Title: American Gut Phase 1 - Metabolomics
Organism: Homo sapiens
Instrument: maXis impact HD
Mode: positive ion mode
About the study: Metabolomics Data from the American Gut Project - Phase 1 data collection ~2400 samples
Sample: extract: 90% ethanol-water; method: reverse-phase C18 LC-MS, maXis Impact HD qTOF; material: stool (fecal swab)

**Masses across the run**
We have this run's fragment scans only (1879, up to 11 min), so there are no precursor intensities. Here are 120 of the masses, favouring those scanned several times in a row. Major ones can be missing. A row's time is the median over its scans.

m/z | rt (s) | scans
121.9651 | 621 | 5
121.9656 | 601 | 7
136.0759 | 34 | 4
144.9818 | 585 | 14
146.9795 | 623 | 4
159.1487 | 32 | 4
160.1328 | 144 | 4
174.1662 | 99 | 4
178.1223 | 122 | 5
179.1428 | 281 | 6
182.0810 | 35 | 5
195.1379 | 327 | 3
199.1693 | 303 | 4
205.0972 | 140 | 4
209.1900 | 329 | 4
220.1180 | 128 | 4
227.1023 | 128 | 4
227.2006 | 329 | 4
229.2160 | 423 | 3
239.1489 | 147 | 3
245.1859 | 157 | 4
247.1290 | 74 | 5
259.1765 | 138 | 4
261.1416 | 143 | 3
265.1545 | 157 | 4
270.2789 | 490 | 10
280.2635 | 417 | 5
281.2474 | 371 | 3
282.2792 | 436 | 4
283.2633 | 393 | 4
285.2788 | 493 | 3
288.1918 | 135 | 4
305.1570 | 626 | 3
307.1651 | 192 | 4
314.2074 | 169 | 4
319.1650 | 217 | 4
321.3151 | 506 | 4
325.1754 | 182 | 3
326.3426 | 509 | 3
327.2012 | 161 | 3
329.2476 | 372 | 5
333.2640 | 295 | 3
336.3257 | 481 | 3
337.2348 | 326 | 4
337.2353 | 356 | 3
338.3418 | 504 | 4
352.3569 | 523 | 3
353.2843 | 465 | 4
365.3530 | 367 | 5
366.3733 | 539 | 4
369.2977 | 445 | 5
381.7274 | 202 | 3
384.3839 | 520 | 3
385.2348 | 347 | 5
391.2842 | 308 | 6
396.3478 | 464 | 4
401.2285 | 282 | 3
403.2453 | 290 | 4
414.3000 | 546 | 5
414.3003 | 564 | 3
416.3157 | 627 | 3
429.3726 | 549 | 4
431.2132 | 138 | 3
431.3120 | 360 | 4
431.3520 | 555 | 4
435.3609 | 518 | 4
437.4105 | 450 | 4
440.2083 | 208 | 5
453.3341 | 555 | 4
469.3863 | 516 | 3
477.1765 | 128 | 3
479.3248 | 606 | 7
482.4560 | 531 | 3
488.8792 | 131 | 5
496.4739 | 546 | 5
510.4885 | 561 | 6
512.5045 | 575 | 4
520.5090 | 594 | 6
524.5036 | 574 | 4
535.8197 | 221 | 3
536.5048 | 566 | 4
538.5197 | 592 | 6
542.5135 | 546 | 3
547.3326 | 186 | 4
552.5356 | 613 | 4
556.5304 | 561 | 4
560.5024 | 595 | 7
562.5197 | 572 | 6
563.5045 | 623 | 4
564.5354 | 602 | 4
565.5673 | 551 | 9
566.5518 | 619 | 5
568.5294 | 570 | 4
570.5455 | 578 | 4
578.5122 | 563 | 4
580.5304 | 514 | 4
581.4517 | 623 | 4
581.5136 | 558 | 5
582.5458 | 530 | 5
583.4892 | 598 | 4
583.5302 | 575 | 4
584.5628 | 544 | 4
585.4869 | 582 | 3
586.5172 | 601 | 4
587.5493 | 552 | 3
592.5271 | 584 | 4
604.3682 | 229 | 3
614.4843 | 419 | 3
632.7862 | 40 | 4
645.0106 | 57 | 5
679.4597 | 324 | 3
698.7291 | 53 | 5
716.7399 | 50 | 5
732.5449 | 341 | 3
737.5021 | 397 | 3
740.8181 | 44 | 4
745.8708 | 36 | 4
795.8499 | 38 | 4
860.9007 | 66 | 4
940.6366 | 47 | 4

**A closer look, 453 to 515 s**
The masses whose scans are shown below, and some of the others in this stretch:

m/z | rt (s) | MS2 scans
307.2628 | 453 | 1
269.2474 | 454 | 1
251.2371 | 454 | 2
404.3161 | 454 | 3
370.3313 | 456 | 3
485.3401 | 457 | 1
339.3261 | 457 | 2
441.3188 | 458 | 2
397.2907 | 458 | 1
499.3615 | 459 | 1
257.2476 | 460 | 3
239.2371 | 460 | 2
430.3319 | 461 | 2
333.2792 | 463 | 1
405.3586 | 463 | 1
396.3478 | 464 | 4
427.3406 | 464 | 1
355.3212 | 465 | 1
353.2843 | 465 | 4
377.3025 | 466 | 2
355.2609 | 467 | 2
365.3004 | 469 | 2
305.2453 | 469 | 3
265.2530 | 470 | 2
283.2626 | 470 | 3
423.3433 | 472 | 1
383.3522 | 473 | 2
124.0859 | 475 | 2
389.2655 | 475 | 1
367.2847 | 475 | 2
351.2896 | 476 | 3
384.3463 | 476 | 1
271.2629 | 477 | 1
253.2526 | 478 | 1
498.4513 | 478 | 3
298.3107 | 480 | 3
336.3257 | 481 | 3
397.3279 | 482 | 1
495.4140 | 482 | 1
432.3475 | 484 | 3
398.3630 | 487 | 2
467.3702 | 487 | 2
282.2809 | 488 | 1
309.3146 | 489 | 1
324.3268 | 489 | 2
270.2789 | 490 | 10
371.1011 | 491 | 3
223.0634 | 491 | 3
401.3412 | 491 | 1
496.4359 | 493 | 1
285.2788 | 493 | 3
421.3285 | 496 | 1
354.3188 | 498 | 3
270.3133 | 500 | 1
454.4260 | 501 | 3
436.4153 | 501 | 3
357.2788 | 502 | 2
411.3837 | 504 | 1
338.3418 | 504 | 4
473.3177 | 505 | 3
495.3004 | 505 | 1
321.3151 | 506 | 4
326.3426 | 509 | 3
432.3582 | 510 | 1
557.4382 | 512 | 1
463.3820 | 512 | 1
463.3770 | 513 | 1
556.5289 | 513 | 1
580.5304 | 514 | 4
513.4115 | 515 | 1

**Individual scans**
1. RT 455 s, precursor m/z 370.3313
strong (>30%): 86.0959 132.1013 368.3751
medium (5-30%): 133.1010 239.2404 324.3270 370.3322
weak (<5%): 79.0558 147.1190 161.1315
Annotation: Ion formula C22H44NO3+; adduct and structure open. A better scan would help confirm this.
Fragment ions: 370.3322: C22H44NO3+ (precursor); 161.1315: C12H17+; 133.1010: C10H13+; 132.1013: C6H14NO2+; 86.0959: C5H12N+

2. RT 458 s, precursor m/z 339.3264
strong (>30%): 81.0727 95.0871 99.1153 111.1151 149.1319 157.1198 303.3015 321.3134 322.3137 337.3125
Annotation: Tentative composition C22H43O2+.

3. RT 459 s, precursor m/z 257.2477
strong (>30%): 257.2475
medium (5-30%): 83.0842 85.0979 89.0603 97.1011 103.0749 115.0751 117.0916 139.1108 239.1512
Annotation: Ion formula C16H33O2+; adduct and structure open.

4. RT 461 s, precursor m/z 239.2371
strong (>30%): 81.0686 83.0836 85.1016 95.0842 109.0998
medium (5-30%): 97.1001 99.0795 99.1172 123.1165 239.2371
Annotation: Ion formula C16H31O+; adduct and structure open. Likely class: Fatty Acyls. A better scan would help confirm this.
Fragment ions: 239.2371: C16H31O+ (precursor); 123.1165: C9H15+; 109.0998: C8H13+; 99.1172: C7H15+; 99.0795: C6H11O+; 97.1001: C7H13+; 95.0842: C7H11+; 85.1016: C6H13+; 81.0686: C6H9+
Chance of each structure for C16H32O2 [M+H-H2O]+: Palmitic acid, CCCCCCCCCCCCCCCC(=O)O, p=0.47; 2,3-dimethyltetradecanoic acid, CCCCCCCCCCCC(C)C(C)C(=O)O, p=0.05; none of these, p=0.48

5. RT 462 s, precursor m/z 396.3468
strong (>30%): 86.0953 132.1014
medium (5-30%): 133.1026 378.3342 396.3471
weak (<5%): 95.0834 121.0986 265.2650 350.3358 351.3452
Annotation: A weak lead: FA 18:1 amide of leucine, C24H45NO3, [M+H]+. A better scan would help confirm this.
Fragment ions: 396.3471: C24H46NO3+ (precursor); 378.3342: C24H44NO2+; 132.1014: C6H14NO2+; 86.0953: C5H12N+

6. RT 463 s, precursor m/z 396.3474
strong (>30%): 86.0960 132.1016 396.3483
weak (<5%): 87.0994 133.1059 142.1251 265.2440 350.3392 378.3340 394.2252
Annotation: Ion C24H46NO3+, likely [M+H]+ of C24H45NO3; structure open. Likely class: Carboxylic acids and derivatives.
Fragment ions: 396.3483: C24H46NO3+ (precursor); 350.3392: C23H44NO+; 132.1016: C6H14NO2+; 86.0960: C5H12N+

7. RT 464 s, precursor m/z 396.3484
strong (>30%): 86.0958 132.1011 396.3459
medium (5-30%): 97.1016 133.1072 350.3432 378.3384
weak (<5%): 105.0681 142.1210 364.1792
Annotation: Ion C24H46NO3+, likely [M+H]+ of C24H45NO3; structure open. A better scan would help confirm this.
Fragment ions: 396.3459: C24H46NO3+ (precursor); 132.1011: C6H14NO2+; 97.1016: C7H13+; 86.0958: C5H12N+

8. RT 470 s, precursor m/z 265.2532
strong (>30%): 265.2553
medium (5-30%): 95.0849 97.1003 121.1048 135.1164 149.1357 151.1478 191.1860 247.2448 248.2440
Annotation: Low-mass fragments fit 151.1478 C11H19+, 135.1164 C10H15+, 97.1003 C7H13+, 95.0849 C7H11+.

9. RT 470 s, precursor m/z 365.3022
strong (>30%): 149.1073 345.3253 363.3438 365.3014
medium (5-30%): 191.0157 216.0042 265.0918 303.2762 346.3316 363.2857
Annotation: Unassigned.

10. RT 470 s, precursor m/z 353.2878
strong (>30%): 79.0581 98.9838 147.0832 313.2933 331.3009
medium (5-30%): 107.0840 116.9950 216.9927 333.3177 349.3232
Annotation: No confident match or formula.

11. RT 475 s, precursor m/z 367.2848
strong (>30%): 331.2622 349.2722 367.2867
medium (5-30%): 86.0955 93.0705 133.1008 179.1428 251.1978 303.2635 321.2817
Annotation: Ion C22H39O4+, likely [M+H]+ of C22H38O4; structure open.
Fragment ions: 367.2867: C22H39O4+ (precursor); 349.2722: C22H37O3+; 331.2622: C22H35O2+; 179.1428: C12H19O+; 133.1008: C10H13+; 93.0705: C7H9+

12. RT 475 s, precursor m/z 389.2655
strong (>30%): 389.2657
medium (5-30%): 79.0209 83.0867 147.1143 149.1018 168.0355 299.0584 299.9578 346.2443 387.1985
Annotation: Comes out with scan 11, and the two masses fit one molecule, C22H38O4, as [M+H]+ there and [M+Na]+ here. The ion is then C22H38NaO4+.

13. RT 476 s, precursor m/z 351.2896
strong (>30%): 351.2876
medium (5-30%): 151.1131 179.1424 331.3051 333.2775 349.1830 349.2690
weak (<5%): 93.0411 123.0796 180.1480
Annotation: Ion C22H39O3+, likely [M+H]+ of C22H38O3; structure open.

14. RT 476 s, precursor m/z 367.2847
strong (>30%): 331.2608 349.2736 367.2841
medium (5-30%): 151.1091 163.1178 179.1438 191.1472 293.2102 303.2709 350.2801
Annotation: Ion formula C22H39O4+; adduct and structure open.
Fragment ions: 367.2841: C22H39O4+ (precursor); 350.2801: C22H38O3+•; 349.2736: C22H37O3+; 331.2608: C22H35O2+; 293.2102: C18H29O3+

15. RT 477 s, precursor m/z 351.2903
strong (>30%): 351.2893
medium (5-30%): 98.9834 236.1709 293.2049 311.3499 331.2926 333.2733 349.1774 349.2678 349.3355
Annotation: No confident match or formula.

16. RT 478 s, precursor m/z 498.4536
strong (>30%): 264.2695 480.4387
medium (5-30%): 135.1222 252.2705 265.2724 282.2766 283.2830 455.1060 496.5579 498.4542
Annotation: Tentative composition C30H60NO4+. A better scan would help confirm this.

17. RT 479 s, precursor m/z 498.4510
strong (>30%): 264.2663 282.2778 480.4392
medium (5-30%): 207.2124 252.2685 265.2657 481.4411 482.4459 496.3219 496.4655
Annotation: Ion formula C30H60NO4+; adduct and structure open.

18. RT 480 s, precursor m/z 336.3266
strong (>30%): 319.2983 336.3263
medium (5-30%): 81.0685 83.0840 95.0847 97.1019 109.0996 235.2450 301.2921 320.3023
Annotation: A weak lead: FA 22:2 amide, C22H41NO, [M+H]+.
Fragment ions: 336.3263: C22H42NO+ (precursor); 319.2983: C22H39O+; 95.0847: C7H11+

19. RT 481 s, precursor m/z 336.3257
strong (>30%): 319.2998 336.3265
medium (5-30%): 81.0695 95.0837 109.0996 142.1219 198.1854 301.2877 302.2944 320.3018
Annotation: Ion C22H42NO+, likely [M+H]+ of C22H41NO; structure open.

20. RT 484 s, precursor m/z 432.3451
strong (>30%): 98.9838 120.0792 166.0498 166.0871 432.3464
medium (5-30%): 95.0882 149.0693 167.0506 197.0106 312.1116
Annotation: Tentative composition C27H46NO3+. A better scan would help confirm this.

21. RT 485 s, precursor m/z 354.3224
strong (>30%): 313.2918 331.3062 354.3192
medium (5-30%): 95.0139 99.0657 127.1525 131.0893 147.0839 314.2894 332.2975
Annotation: Low-mass fragments fit 99.0657 C3H7N4+.

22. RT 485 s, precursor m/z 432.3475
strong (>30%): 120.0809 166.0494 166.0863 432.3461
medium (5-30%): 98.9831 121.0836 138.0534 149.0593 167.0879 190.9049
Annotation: Tentatively N-Stearoyl phenylalanine, CCCCCCCCCCCCCCCCCC(=O)NC(Cc1ccccc1)C(=O)O or a related isomer (C27H45NO3, [M+H]+). Likely class: Carboxylic acids and derivatives.
Fragment ions: 432.3461: C27H46NO3+ (precursor); 166.0863: C9H12NO2+; 166.0494: C8H8NO3+; 149.0593: C9H9O2+; 120.0809: C8H10N+

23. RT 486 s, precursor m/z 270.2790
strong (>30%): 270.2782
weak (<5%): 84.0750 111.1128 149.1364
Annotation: Tentative composition C17H36NO+. A better scan would help confirm this.

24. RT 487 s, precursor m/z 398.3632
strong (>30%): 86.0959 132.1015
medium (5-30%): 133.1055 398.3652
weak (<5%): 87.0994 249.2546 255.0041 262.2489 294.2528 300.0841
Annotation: Ion C24H48NO3+, likely [M+H]+ of C24H47NO3; structure open. A better scan would help confirm this.
Fragment ions: 398.3652: C24H48NO3+ (precursor); 132.1015: C6H14NO2+; 86.0959: C5H12N+
Chance of each structure for C24H47NO3 [M+H]+: 4-methyl-2-(octadecanoylamino)pentanoic acid, CCCCCCCCCCCCCCCCCC(=O)NC(CC(C)C)C(=O)O, p=0.28; 2-(octadecanoylamino)hexanoic acid, CCCCCCCCCCCCCCCCCC(=O)NC(CCCC)C(=O)O, p=0.16; none of these, p=0.56

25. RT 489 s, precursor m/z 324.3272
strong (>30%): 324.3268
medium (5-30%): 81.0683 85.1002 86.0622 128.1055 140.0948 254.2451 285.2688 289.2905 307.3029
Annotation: Not annotated.

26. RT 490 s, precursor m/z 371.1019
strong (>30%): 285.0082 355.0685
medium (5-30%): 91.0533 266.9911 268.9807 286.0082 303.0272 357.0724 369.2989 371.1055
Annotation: Reads as siloxane background ion.

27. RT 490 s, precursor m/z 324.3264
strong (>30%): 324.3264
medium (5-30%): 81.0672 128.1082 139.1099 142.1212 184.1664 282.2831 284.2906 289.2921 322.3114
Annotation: Tentatively amylamine-C16:1, CCCCCCC=CCCCCCCCC(=O)NCCCCC or a related isomer (C21H41NO, [M+H]+).

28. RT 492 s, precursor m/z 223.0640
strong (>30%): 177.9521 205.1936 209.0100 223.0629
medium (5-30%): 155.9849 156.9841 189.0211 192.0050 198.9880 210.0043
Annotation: Reads as siloxane background ion. A better scan would help confirm this.

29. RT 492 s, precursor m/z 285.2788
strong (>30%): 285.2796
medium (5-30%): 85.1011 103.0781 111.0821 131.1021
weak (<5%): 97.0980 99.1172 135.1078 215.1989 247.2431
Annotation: Low-mass fragments fit 85.1011 C6H13+.

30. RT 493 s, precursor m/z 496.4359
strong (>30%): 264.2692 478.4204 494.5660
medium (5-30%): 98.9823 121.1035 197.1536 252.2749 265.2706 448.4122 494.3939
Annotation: Tentative composition C30H58NO4+.

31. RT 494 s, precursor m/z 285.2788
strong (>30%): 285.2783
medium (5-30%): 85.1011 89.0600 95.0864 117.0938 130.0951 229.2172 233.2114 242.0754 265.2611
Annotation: Ion formula C18H37O2+; adduct and structure open.

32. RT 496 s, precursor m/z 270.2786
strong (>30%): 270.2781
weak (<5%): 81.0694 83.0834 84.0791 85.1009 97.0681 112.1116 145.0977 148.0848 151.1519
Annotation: Ion formula C17H36NO+; adduct and structure open. A better scan would help confirm this.

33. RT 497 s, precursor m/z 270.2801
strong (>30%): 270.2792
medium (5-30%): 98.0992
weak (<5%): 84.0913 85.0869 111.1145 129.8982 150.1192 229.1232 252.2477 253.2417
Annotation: Ion formula C17H36NO+; adduct and structure open. A better scan would help confirm this.

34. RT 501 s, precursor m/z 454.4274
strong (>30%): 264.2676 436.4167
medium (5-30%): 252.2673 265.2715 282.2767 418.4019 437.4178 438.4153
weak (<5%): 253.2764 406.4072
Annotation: Lipid: Cer 28:1;O2 (C28H55NO3, [M+H]+).
Fragment ions: 418.4019: C28H52NO+; 264.2676: C18H34N+; 252.2673: C17H34N+

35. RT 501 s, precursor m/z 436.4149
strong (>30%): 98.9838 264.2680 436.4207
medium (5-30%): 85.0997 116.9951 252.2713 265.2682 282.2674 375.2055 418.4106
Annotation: Elutes with scan 34, and the two masses fit one molecule, C28H55NO3, as [M+H]+ there and [M+H-H2O]+ here. That would make the ion C28H54NO2+.

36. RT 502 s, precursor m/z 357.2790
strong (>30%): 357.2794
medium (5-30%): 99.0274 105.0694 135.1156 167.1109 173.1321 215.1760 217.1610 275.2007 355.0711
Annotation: Tentative composition C24H37O2+.

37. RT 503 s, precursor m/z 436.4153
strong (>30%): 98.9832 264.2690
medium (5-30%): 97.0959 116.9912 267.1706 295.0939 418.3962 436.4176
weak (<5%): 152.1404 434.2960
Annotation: Elutes with scan 34, and the two masses fit one molecule, C28H55NO3, as [M+H]+ there and [M+H-H2O]+ here. So this ion is probably C28H54NO2+.

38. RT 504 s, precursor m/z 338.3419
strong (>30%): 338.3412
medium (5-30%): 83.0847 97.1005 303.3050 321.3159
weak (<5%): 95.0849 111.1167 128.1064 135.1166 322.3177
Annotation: A weak lead: FA 22:1 amide, C22H43NO, [M+H]+.
Fragment ions: 338.3412: C22H44NO+ (precursor); 135.1166: C10H15+; 128.1064: C7H14NO+; 111.1167: C8H15+; 97.1005: C7H13+; 95.0849: C7H11+; 83.0847: C6H11+

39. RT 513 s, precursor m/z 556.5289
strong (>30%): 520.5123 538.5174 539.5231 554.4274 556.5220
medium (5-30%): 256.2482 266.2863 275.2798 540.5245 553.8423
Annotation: Tentative composition C34H70NO4+. Much of the strong signal is not assigned to this ion.

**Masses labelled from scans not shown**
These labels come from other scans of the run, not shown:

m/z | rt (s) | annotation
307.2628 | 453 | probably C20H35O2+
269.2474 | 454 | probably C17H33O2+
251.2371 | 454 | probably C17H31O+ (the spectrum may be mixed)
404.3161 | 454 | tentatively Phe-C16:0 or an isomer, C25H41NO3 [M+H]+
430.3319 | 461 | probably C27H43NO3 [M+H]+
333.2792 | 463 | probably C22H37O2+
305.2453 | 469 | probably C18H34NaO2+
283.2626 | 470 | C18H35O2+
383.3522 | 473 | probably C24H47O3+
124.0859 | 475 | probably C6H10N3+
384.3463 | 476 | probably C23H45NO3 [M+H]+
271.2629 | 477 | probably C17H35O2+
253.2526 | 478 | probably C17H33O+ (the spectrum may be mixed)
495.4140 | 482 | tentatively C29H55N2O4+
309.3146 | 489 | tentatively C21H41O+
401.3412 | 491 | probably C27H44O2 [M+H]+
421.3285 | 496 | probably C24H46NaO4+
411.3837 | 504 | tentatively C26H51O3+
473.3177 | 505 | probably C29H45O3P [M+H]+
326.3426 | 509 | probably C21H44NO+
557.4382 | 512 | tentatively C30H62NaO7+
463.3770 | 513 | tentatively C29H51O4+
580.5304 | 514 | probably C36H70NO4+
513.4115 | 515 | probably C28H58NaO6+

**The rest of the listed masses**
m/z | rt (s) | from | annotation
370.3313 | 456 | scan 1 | probably C22H44NO3+
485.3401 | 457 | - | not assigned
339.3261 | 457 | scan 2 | tentatively C22H43O2+
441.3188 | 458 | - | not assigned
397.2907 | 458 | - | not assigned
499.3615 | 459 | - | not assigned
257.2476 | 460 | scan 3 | probably C16H33O2+
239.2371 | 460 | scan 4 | probably C16H31O+
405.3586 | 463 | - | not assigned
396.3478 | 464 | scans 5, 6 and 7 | tentatively FA 18:1 amide of leucine, C24H45NO3 [M+H]+
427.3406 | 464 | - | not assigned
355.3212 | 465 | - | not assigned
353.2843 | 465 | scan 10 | not assigned
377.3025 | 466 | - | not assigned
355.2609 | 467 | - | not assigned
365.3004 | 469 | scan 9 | not assigned
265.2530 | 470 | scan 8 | not assigned
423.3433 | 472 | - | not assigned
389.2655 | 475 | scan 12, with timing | probably [M+Na]+ of the molecule that gives 367.2847 (C22H38O4)
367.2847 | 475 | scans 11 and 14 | probably C22H38O4 [M+H]+
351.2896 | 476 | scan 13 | probably C22H38O3 [M+H]+
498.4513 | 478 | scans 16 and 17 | tentatively C30H60NO4+
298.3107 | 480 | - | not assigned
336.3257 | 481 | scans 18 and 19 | tentatively FA 22:2 amide, C22H41NO [M+H]+, usually a lab contaminant
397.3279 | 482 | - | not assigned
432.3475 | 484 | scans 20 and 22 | tentatively N-Stearoyl phenylalanine or an isomer, C27H45NO3 [M+H]+
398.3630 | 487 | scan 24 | probably C24H47NO3 [M+H]+
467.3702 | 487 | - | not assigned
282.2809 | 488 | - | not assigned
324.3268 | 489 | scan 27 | tentatively amylamine-C16:1 or an isomer, C21H41NO [M+H]+
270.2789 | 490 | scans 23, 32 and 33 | tentatively C17H36NO+
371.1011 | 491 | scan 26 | probably a siloxane background ion
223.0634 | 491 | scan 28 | probably a siloxane background ion
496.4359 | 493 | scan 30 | tentatively C30H58NO4+
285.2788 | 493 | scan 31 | probably C18H37O2+
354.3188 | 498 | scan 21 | not assigned
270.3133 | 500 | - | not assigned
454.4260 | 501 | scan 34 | Cer 28:1;O2, C28H55NO3 [M+H]+
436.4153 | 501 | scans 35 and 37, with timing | probably [M+H-H2O]+ of the molecule that gives 454.4260 (Cer 28:1;O2)
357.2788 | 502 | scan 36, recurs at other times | tentatively C24H37O2+ (perhaps background, or a peak's tail)
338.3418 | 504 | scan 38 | tentatively FA 22:1 amide, C22H43NO [M+H]+, usually a lab contaminant
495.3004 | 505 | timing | probably [M+Na]+ of the molecule that gives 473.3177 (C29H45O3P)
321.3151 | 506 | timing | probably [M+H-NH3]+ of the molecule that gives 338.3418 (tentatively FA 22:1 amide), usually a lab contaminant
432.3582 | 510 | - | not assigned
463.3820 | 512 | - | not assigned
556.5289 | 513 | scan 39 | tentatively C34H70NO4+ (the spectrum may be mixed)

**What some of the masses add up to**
- At 475 s, 2 masses probably come from one molecule, C22H38O4: 367.2847 [M+H]+ and 389.2655 [M+Na]+.
- At 501 s, 2 masses probably come from one molecule, Cer 28:1;O2 (C28H55NO3): 454.4260 [M+H]+ and 436.4153 [M+H-H2O]+.
- At 504 s, 2 masses probably come from one molecule, tentatively FA 22:1 amide (C22H43NO), usually a lab contaminant: 338.3418 [M+H]+ and 321.3151 [M+H-NH3]+.
- At 505 s, 2 masses probably come from one molecule, C29H45O3P: 473.3177 [M+H]+ and 495.3004 [M+Na]+.